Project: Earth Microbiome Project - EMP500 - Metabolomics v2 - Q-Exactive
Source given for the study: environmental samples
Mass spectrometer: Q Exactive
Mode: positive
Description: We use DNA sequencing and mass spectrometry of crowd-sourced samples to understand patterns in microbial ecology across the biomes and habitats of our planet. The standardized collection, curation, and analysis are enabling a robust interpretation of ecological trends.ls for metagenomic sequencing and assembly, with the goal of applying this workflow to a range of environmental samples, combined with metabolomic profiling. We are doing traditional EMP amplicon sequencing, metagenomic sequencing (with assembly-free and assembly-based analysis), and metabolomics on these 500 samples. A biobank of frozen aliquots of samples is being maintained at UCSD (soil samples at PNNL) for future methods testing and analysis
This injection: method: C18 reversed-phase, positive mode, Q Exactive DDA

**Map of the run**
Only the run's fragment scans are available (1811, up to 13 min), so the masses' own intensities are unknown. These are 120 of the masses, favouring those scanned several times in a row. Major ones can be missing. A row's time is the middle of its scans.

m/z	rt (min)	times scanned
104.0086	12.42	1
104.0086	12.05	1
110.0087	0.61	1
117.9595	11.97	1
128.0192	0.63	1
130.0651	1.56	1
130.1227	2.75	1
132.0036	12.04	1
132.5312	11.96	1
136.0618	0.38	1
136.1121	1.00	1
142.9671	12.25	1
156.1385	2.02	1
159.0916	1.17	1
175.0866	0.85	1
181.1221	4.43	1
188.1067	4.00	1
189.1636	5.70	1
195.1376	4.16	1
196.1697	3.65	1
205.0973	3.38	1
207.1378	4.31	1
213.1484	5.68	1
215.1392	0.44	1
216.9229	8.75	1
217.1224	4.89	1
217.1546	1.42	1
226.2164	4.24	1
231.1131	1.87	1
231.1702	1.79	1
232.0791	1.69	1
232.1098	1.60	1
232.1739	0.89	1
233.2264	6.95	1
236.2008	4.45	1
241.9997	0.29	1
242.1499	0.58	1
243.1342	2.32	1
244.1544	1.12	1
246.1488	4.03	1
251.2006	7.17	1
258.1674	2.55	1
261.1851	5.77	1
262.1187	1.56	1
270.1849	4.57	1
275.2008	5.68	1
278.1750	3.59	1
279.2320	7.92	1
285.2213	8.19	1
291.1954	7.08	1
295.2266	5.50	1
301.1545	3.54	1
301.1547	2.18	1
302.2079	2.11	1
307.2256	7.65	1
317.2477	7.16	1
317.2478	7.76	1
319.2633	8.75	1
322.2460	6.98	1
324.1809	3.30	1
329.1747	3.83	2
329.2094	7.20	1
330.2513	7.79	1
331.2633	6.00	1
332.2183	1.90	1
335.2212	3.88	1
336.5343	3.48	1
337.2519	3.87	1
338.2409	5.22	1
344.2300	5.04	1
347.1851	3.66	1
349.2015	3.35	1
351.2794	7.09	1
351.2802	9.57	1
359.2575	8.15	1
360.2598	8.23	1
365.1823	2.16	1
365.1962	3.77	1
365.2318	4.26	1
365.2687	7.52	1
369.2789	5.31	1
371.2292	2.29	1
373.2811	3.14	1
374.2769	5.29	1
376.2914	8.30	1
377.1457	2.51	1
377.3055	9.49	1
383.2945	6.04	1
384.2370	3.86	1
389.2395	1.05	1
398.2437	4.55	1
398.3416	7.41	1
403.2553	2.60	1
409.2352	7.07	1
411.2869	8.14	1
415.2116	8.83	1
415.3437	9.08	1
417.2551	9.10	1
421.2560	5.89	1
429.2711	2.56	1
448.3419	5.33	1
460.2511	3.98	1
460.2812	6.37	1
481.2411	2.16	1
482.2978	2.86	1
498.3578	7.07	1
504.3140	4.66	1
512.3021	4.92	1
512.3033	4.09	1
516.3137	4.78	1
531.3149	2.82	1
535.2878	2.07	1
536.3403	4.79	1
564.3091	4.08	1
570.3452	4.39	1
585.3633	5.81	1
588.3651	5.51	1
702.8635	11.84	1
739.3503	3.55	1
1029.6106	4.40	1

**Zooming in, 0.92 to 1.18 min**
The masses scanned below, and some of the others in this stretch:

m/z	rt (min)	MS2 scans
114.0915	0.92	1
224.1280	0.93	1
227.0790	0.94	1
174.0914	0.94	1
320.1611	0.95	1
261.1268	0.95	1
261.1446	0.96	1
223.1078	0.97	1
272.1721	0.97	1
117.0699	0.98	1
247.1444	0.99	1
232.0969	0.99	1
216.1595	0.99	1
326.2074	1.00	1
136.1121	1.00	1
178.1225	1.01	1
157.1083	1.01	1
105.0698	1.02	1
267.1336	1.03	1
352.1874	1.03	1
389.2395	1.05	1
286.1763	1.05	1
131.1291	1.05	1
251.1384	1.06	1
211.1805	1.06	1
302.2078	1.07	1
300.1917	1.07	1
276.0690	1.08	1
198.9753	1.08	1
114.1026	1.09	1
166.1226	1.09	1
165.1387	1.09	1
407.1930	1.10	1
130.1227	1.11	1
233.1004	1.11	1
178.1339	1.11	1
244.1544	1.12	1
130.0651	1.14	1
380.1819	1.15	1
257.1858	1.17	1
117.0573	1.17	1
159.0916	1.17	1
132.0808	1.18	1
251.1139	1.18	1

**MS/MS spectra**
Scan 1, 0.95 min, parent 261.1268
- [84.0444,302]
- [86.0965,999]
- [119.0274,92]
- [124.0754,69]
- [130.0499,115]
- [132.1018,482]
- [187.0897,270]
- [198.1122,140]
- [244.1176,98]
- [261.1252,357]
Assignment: Ion formula C11H21N2O3S+; adduct and structure open. Likely class: Carboxylic acids and derivatives.
Peak formulas, by exact mass:
  261.1252 = precursor
  198.1122 = C10H16NO3+ (loss of CH5NS)
  187.0897 = C8H15N2OS+ (loss of C3H6O2)
  132.1018 = C6H14NO2+
  130.0499 = C5H8NO3+
  124.0754 = C7H10NO+
  119.0274 = C3H7N2OS+
  86.0965 = C5H12N+
  84.0444 = C4H6NO+

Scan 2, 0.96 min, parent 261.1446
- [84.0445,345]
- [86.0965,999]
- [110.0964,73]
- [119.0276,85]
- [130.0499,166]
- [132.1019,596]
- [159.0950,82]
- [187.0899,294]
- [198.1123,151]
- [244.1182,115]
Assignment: Level 3: C11H20N2O5 | [M+H]+ | gamma-Glutamylleucine or isomer | CC(C)CC(N=C(O)CCC(N)C(=O)O)C(=O)O. Belongs to Organic acids and derivatives > Carboxylic acids and derivatives.
Peak formulas, by exact mass:
  244.1182 = C11H18NO5+ (loss of NH3)
  198.1123 = C10H16NO3+ (loss of CH5NO2)
  132.1019 = C6H14NO2+
  130.0499 = C5H8NO3+
  86.0965 = C5H12N+
  84.0445 = C4H6NO+

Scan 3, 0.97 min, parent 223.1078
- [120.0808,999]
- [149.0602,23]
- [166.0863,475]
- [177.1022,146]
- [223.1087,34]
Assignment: Glycyl-phenylalanine, NCC(=O)NC(Cc1ccccc1)C(=O)O or a close isomer (C11H14N2O3, [M+H]+). Likely class: Carboxylic acids and derivatives.
Peak formulas, by exact mass:
  223.1087 = precursor
  177.1022 = C10H13N2O+ (loss of CH2O2)
  166.0863 = C9H12NO2+ (loss of C2H3NO)
  120.0808 = C8H10N+

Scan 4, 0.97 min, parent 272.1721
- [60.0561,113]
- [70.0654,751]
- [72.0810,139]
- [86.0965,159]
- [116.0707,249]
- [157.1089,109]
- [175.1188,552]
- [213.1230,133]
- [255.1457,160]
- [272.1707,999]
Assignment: Level 3: C11H21N5O3 | [M+H]+ | Prolylarginine or isomer | N=C(N)NCCCC(NC(=O)C1CCCN1)C(=O)O. Compound class: Organic acids and derivatives > Carboxylic acids and derivatives.
Peak formulas, by exact mass:
  272.1707 = precursor
  255.1457 = C11H19N4O3+ (loss of NH3)
  213.1230 = C10H17N2O3+ (loss of CH5N3)
  175.1188 = C6H15N4O2+ (loss of C5H7NO)
  157.1089 = C6H13N4O+
  116.0707 = C5H10NO2+
  72.0810 = C4H10N+
  70.0654 = C4H8N+

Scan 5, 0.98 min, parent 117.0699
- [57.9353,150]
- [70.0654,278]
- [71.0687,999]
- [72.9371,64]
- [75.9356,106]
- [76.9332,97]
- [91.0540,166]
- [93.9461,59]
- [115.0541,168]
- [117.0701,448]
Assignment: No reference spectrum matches. Formula: undetermined. Low-mass fragments fit 115.0541 C9H7+, 91.0540 C7H7+. Often a marker: 91.0540 (benzyl or tropylium); isomers are possible.

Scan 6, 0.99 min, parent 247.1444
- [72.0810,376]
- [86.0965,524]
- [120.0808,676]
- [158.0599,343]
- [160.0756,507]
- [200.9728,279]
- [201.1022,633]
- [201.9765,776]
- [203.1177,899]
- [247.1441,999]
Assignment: Best ion formula, uncertain: C14H19N2O2+. This scan alone may not settle the call.
Peak formulas, by exact mass:
  247.1441 = precursor
  203.1177 = C12H15N2O+ (loss of C2H4O)
  201.1022 = C12H13N2O+ (loss of C2H6O)
  160.0756 = C10H10NO+ (loss of C4H9NO)
  158.0599 = C10H8NO+ (loss of C4H11NO)
  120.0808 = C8H10N+
  86.0965 = C5H12N+
  72.0810 = C4H10N+

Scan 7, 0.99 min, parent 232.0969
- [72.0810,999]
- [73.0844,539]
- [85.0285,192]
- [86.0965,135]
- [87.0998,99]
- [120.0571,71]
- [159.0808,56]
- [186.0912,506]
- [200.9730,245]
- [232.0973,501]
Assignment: Ion formula C13H14NO3+; adduct and structure open.

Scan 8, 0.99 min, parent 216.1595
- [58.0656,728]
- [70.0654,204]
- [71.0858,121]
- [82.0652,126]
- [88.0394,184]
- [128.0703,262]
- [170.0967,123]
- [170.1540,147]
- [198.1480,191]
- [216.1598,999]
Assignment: Likely formula C11H21NO3 ([M+H]+, ion C11H22NO3+).
Peak formulas, by exact mass:
  216.1598 = precursor
  198.1480 = C11H20NO2+ (loss of H2O)
  170.1540 = C10H20NO+ (loss of CH2O2)
  128.0703 = C6H10NO2+ (loss of C5H12O)
  88.0394 = C3H6NO2+
  82.0652 = C5H8N+
  71.0858 = C5H11+
  70.0654 = C4H8N+
  58.0656 = C3H8N+
Possible structures for C11H21NO3 [M+H]+ (probability):
  CCCC(C)NC(CCC(C)=O)C(=O)O (in silico) (20%)
  something else (80%)

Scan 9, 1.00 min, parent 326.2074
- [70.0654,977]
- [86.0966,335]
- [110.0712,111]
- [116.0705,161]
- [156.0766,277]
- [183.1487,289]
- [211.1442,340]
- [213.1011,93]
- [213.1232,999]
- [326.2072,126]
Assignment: [M+H]+ of C16H27N3O4; a weak lead is Ile-Pro-Pro, CCC(C)C(N)C(=O)N1CCCC1C(=O)N1CCCC1C(=O)O or something close to it. Likely class: Polypeptides.
Peak formulas, by exact mass:
  326.2072 = precursor
  213.1232 = C10H17N2O3+
  211.1442 = C11H19N2O2+
  183.1487 = C10H19N2O+
  156.0766 = C6H10N3O2+
  116.0705 = C5H10NO2+
  110.0712 = C5H8N3+
  86.0966 = C5H12N+
  70.0654 = C4H8N+

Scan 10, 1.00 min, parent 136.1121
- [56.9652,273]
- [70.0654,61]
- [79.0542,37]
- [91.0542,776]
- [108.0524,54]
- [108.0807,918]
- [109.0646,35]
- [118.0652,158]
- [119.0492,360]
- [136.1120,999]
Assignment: Ion formula C9H14N+; adduct and structure open.
Peak formulas, by exact mass:
  136.1120 = precursor
  108.0807 = C7H10N+ (loss of C2H4)
  91.0542 = C7H7+ (loss of C2H7N)
  79.0542 = C6H7+ (loss of C3H7N)
  70.0654 = C4H8N+ (loss of C5H6)

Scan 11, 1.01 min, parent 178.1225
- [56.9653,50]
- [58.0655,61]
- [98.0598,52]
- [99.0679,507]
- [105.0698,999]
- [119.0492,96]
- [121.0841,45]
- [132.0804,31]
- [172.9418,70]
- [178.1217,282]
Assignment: Likely formula C11H15NO ([M+H]+, ion C11H16NO+).
Peak formulas, by exact mass:
  178.1217 = precursor
  119.0492 = C8H7O+ (loss of C3H9N)
  105.0698 = C8H9+ (loss of C3H7NO)
  98.0598 = C5H8NO+ (loss of C6H8)
  58.0655 = C3H8N+

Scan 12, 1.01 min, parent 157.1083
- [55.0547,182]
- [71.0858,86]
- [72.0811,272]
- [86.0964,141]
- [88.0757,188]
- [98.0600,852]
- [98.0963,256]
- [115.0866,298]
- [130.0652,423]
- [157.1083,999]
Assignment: Likely formula C6H12N4O ([M+H]+, ion C6H13N4O+).
Peak formulas, by exact mass:
  157.1083 = precursor
  115.0866 = C5H11N2O+ (loss of CH2N2)
  98.0600 = C5H8NO+ (loss of CH5N3)
  88.0757 = C4H10NO+ (loss of C2H3N3)
  86.0964 = C5H12N+ (loss of CHN3O)
  72.0811 = C4H10N+ (loss of C2H3N3O)
  55.0547 = C4H7+
Possible structures for C6H12N4O [M+H]+ (probability):
  N-(diaminomethylidene)pyrrolidine-1-carboxamide, NC(N)=NC(=O)N1CCCC1 (12%)
  CC(C)=COC(=N)N=C(N)N (in silico) (3%)
  something else (85%)

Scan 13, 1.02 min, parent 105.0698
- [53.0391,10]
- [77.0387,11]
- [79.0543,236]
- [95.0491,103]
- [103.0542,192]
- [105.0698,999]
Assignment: Ion formula C8H9+; adduct and structure open.

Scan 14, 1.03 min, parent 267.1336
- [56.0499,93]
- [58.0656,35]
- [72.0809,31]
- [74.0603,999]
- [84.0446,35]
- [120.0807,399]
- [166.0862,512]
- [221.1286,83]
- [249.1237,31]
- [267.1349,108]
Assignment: Neutral formula C13H18N2O4 ([M+H]+); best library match H-Thr-Phe-OH, SMILES OC(C)C(N)C(=O)NC(Cc1ccccc1)C(=O)O. (Organic acids and derivatives / Carboxylic acids and derivatives).
Peak formulas, by exact mass:
  267.1349 = precursor
  249.1237 = C13H17N2O3+ (loss of H2O)
  221.1286 = C12H17N2O2+ (loss of CH2O2)
  166.0862 = C9H12NO2+ (piece *NC(Cc1ccccc1)C(=O)O)
  120.0807 = C8H10N+ phenylalanine immonium
  84.0446 = C4H6NO+
  74.0603 = C3H8NO+
  72.0809 = C4H10N+
  58.0656 = C3H8N+
  56.0499 = C3H6N+

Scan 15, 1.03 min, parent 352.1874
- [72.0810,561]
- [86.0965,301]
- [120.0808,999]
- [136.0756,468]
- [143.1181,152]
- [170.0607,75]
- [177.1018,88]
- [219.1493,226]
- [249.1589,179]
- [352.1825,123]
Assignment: Likely formula C17H25N3O5 ([M+H]+, ion C17H26N3O5+).
Peak formulas, by exact mass:
  352.1825 = precursor
  249.1589 = C14H21N2O2+
  219.1493 = C13H19N2O+
  177.1018 = C10H13N2O+
  170.0607 = C11H8NO+
  143.1181 = C7H15N2O+
  136.0756 = C8H10NO+
  120.0808 = C8H10N+
  86.0965 = C5H12N+
  72.0810 = C4H10N+
Possible structures for C17H25N3O5 [M+H]+ (probability):
  Val-Ala-Tyr, CC(NC(=O)C(N)C(C)C)C(=O)NC(Cc1ccc(O)cc1)C(=O)O (16%)
  something else (84%)

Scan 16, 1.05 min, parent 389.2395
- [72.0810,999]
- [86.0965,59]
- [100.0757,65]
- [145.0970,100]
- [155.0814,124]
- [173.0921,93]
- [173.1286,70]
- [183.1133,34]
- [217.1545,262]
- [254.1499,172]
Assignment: Likely formula C17H32N4O6 ([M+H]+, ion C17H33N4O6+). Likely class: Polypeptides.
Peak formulas, by exact mass:
  254.1499 = C12H20N3O3+
  217.1545 = C10H21N2O3+
  173.1286 = C8H17N2O2+
  173.0921 = C7H13N2O3+
  155.0814 = C7H11N2O2+
  100.0757 = C5H10NO+
  86.0965 = C5H12N+
  72.0810 = C4H10N+
Possible structures for C17H32N4O6 [M+H]+ (probability):
  CC(N)C(=O)NC(C(=O)NC(C(=O)NC(C(=O)O)C(C)C)C(C)C)C(C)O (in silico) (14%)
  CC(NC(=O)C(N)C(C)O)C(=O)NC(C(=O)NC(C(=O)O)C(C)C)C(C)C (in silico) (3%)
  something else (83%)

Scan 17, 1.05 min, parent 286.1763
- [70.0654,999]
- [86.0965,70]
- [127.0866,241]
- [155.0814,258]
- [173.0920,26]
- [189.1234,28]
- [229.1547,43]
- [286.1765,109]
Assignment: Likely formula C13H23N3O4 ([M+H]+, ion C13H24N3O4+).
Peak formulas, by exact mass:
  286.1765 = precursor
  229.1547 = C11H21N2O3+ (loss of C2H3NO)
  155.0814 = C7H11N2O2+
  127.0866 = C6H11N2O+
  86.0965 = C5H12N+
  70.0654 = C4H8N+
Possible structures for C13H23N3O4 [M+H]+ (probability):
  Gly-Pro-Ile, CCC(C)C(NC(=O)C1CCCN1C(=O)CN)C(=O)O (16%)
  Gly-Pro-Leu, CC(C)CC(NC(=O)C1CCCN1C(=O)CN)C(=O)O (10%)
  something else (74%)

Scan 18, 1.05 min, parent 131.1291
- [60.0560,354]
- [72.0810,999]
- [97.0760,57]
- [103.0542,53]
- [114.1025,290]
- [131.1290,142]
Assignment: [M+H]+ of C5H14N4: Agmatine, N=C(N)NCCCCN. Likely class: Organonitrogen compounds.
Peak formulas, by exact mass:
  131.1290 = precursor
  114.1025 = C5H12N3+ (loss of NH3)
  72.0810 = C4H10N+ (piece *CCCCN)
Possible structures for C5H14N4 [M+H]+ (probability):
  Agmatine, N=C(N)NCCCCN (95%)
  something else (5%)

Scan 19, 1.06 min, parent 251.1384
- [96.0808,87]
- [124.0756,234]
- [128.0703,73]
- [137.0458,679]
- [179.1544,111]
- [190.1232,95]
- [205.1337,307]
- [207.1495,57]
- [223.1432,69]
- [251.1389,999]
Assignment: Likely formula C13H18N2O3 ([M+H]+, ion C13H19N2O3+). Likely class: Carboxylic acids and derivatives. This scan alone may not settle the call.
Peak formulas, by exact mass:
  251.1389 = precursor
  223.1432 = C12H19N2O2+ (loss of CO)
  207.1495 = C12H19N2O+ (loss of CO2)
  205.1337 = C12H17N2O+ (loss of CH2O2)
  190.1232 = C12H16NO+ (loss of CH3NO2)
  179.1544 = C11H19N2+ (loss of C2O3)
  128.0703 = C6H10NO2+
  124.0756 = C7H10NO+
  96.0808 = C6H10N+
Possible structures for C13H18N2O3 [M+H]+ (probability):
  2-amino-5-[(2-phenylacetyl)amino]pentanoic acid, NC(CCCNC(=O)Cc1ccccc1)C(=O)O (in silico) (11%)
  2-amino-6-(phenylformamido)hexanoic acid, NC(CCCCNC(=O)c1ccccc1)C(=O)O (10%)
  something else (79%)

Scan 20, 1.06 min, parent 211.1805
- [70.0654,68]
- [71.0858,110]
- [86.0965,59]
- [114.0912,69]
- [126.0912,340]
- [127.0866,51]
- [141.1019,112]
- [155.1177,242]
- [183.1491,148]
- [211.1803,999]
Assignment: Ion formula C12H23N2O+; adduct and structure open.
Peak formulas, by exact mass:
  211.1803 = precursor
  183.1491 = C10H19N2O+ (loss of C2H4)
  155.1177 = C8H15N2O+ (loss of C4H8)
  141.1019 = C7H13N2O+ (loss of C5H10)
  127.0866 = C6H11N2O+ (loss of C6H12)
  126.0912 = C7H12NO+ (loss of C5H11N)
  114.0912 = C6H12NO+ (loss of C6H11N)
  86.0965 = C5H12N+
  71.0858 = C5H11+
  70.0654 = C4H8N+

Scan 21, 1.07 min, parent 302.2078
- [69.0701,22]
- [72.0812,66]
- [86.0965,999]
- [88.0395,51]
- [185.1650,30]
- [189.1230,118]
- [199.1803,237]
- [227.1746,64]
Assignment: Likely formula C14H27N3O4 ([M+H]+, ion C14H28N3O4+).
Peak formulas, by exact mass:
  227.1746 = C12H23N2O2+ (loss of C2H5NO2)
  199.1803 = C11H23N2O+
  189.1230 = C8H17N2O3+
  88.0395 = C3H6NO2+
  86.0965 = C5H12N+
  72.0812 = C4H10N+

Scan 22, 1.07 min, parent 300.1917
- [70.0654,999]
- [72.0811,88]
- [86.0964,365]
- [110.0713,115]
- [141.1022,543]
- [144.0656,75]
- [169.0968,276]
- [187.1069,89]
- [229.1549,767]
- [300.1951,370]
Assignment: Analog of diprotin A (CCC(C)C(N)C(=O)N1CCCC1C(=O)NC(C(=O)O)C(C)CC); mass difference -42.0470, -C3H6. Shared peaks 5, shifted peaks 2. Likely C14H25N3O4, observed as [M+H]+. The link is tentative.
Peak formulas, by exact mass:
  300.1951 = precursor
  229.1549 = C11H21N2O3+ (loss of C3H5NO)
  187.1069 = C8H15N2O3+
  169.0968 = C8H13N2O2+
  141.1022 = C7H13N2O+
  86.0964 = C5H12N+
  72.0811 = C4H10N+
  70.0654 = C4H8N+

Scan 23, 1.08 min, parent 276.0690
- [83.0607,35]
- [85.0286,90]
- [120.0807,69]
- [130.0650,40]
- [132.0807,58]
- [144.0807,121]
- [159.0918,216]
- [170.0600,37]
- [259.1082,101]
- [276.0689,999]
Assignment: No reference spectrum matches. Formula: undetermined. Low-mass fragments fit 144.0807 C10H10N+, 132.0807 C9H10N+, 130.0650 C9H8N+, 120.0807 C8H10N+, 85.0286 C4H5O2+, 83.0607 C4H7N2+. Often a marker: 130.0650 (indole methylene), 120.0807 (phenylalanine immonium); isomers are possible.

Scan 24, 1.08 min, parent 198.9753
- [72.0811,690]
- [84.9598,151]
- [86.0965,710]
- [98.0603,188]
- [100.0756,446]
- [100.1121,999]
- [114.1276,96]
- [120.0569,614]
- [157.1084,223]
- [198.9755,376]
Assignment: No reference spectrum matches. Formula: undetermined.

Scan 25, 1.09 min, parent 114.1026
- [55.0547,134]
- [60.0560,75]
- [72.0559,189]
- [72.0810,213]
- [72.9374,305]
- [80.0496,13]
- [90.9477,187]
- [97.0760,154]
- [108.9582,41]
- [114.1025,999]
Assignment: Comes out with scan 18, and the two masses fit one molecule, C5H14N4, as [M+H]+ there and [M+H-NH3]+ here. The ion is then C5H12N3+.
Peak formulas, by exact mass:
  114.1025 = precursor
  97.0760 = C5H9N2+ (loss of NH3)
  72.0810 = C4H10N+ (loss of CH2N2)
  55.0547 = C4H7+ (loss of CH5N3)
Possible structures for C5H11N3 [M+H]+ (probability):
  4,5-dimethyl-4,5-dihydro-1H-imidazol-2-amine, CC1N=C(N)NC1C (10%)
  2-(2-methylprop-1-enyl)guanidine, CC(C)=CN=C(N)N (10%)
  pyrrolidine-1-carboximidamide, N=C(N)N1CCCC1 (3%)
  something else (77%)

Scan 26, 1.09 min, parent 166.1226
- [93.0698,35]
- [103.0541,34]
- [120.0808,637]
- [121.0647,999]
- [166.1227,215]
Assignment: Ion formula C10H16NO+; adduct and structure open.
Peak formulas, by exact mass:
  166.1227 = precursor
  121.0647 = C8H9O+ (loss of C2H7N)
  120.0808 = C8H10N+ (loss of C2H6O)

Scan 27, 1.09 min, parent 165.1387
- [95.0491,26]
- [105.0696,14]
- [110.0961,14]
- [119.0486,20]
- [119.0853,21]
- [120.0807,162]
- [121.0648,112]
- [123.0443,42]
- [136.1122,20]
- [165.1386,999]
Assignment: Likely formula C10H16N2 ([M+H]+, ion C10H17N2+).
Peak formulas, by exact mass:
  165.1386 = precursor
  136.1122 = C9H14N+ (loss of CH3N)
  120.0807 = C8H10N+ (loss of C2H7N)
  119.0853 = C9H11+ (loss of CH6N2)
  110.0961 = C7H12N+ (loss of C3H5N)
  105.0696 = C8H9+ (loss of C2H8N2)

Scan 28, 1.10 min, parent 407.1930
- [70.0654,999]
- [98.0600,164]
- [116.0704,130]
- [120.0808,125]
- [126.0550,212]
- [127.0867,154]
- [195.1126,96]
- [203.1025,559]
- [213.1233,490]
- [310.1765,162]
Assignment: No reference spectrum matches. Candidate ion formulas, none certain: C19H27N4O6+ 0.20. Low-mass fragments fit 127.0867 C6H11N2O+, 126.0550 C6H8NO2+, 120.0808 C8H10N+, 116.0704 C5H10NO2+, 98.0600 C5H8NO+, 70.0654 C4H8N+. Often a marker: 70.0654 (proline immonium); isomers are possible.

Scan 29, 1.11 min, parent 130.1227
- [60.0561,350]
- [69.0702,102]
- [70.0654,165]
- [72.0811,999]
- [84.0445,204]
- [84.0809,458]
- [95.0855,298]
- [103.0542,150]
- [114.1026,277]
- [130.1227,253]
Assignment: Likely formula C7H15NO ([M+H]+, ion C7H16NO+).
Peak formulas, by exact mass:
  130.1227 = precursor
  95.0855 = C7H11+ (loss of H2O + NH3)
  84.0809 = C5H10N+ (loss of C2H6O)
  72.0811 = C4H10N+ (loss of C3H6O)
  70.0654 = C4H8N+ (loss of C3H8O)
  69.0702 = C5H9+ (loss of C2H7NO)

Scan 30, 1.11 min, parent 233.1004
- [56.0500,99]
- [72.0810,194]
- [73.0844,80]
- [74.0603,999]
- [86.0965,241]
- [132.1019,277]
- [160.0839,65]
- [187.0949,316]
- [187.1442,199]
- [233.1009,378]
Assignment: Best ion formula, uncertain: C13H14NO3+. What was isolated is the M+1 isotope of that ion.

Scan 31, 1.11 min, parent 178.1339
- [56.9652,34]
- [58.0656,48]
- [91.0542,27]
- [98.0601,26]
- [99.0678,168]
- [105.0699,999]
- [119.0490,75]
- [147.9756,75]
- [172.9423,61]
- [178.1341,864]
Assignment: Best ion formula, uncertain: C10H16N3+. This scan alone may not settle the call.
Peak formulas, by exact mass:
  178.1341 = precursor
  105.0699 = C8H9+ (loss of C2H7N3)
  58.0656 = C3H8N+
Possible structures for C10H15N3 [M+H]+ (probability):
  Bethanidine, CN=C(NC)NCc1ccccc1 (14%)
  something else (86%)

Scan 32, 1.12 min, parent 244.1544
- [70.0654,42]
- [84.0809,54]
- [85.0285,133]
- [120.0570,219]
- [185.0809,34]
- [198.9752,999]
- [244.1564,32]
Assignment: Ion formula C12H22NO4+; adduct and structure open. This scan alone may not settle the call. Some main peaks are unassigned, so the spectrum may be mixed.

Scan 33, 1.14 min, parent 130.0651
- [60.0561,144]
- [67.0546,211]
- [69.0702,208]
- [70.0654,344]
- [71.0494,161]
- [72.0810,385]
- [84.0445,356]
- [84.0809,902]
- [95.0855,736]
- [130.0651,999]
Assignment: Best ion formula, uncertain: C9H8N+. This scan alone may not settle the call. Some main peaks are unassigned, so the spectrum may be mixed.

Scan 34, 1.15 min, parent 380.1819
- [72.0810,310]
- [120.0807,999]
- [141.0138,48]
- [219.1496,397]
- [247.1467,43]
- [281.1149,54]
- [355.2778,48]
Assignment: [M+H]+ of C18H25N3O6; a weak lead is Val-Phe-Asp, CC(C)C(N)C(=O)NC(Cc1ccccc1)C(=O)NC(CC(=O)O)C(=O)O or something close to it. Likely class: Polypeptides.
Peak formulas, by exact mass:
  219.1496 = C13H19N2O+
  120.0807 = C8H10N+
  72.0810 = C4H10N+

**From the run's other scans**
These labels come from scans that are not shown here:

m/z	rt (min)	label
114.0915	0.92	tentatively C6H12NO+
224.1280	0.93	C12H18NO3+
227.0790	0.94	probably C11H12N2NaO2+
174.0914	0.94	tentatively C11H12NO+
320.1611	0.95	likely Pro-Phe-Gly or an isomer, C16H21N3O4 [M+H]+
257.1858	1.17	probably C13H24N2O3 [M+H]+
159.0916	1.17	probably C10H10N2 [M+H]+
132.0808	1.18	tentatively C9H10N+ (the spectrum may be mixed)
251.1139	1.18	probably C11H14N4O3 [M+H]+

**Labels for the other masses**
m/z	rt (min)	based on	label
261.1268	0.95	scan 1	C11H21N2O3S+
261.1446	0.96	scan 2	tentatively gamma-Glutamylleucine or an isomer, C11H20N2O5 [M+H]+
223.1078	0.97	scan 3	Glycyl-phenylalanine or an isomer, C11H14N2O3 [M+H]+
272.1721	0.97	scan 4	tentatively Prolylarginine or an isomer, C11H21N5O3 [M+H]+
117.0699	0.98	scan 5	unlabelled
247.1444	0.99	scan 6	tentatively C14H19N2O2+
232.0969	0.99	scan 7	probably C13H14NO3+
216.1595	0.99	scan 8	probably C11H21NO3 [M+H]+
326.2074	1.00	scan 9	tentatively Ile-Pro-Pro or an isomer, C16H27N3O4 [M+H]+
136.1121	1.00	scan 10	C9H14N+
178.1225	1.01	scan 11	probably C11H15NO [M+H]+
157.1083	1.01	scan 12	probably C6H12N4O [M+H]+
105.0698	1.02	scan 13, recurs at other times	probably C8H9+ (perhaps background, or a peak's tail)
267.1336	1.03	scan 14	putatively H-Thr-Phe-OH, C13H18N2O4 [M+H]+
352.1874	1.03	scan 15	probably C17H25N3O5 [M+H]+
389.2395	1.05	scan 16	probably C17H32N4O6 [M+H]+
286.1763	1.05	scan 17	probably C13H23N3O4 [M+H]+
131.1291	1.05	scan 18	Agmatine, C5H14N4 [M+H]+
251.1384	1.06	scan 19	probably C13H18N2O3 [M+H]+
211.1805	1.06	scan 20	C12H23N2O+
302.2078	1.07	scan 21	probably C14H27N3O4 [M+H]+
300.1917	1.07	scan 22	probably C14H25N3O4 [M+H]+
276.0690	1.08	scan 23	unlabelled
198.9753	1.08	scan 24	unlabelled
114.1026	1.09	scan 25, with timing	probably [M+H-NH3]+ of the molecule that gives 131.1291 (Agmatine)
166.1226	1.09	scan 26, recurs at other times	C10H16NO+ (perhaps background, or a peak's tail)
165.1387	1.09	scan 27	probably C10H16N2 [M+H]+
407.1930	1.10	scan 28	unlabelled
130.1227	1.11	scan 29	probably C7H15NO [M+H]+
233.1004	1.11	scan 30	perhaps an isotope peak of C13H14NO3+
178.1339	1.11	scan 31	tentatively C10H16N3+
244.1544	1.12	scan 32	probably C12H22NO4+ (the spectrum may be mixed)
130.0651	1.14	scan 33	tentatively C9H8N+ (the spectrum may be mixed)
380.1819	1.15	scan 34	tentatively Val-Phe-Asp or an isomer, C18H25N3O6 [M+H]+
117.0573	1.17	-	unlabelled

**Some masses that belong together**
- At 1.05 min, 2 masses probably come from one molecule, Agmatine (C5H14N4): 131.1291 [M+H]+ and 114.1026 [M+H-NH3]+.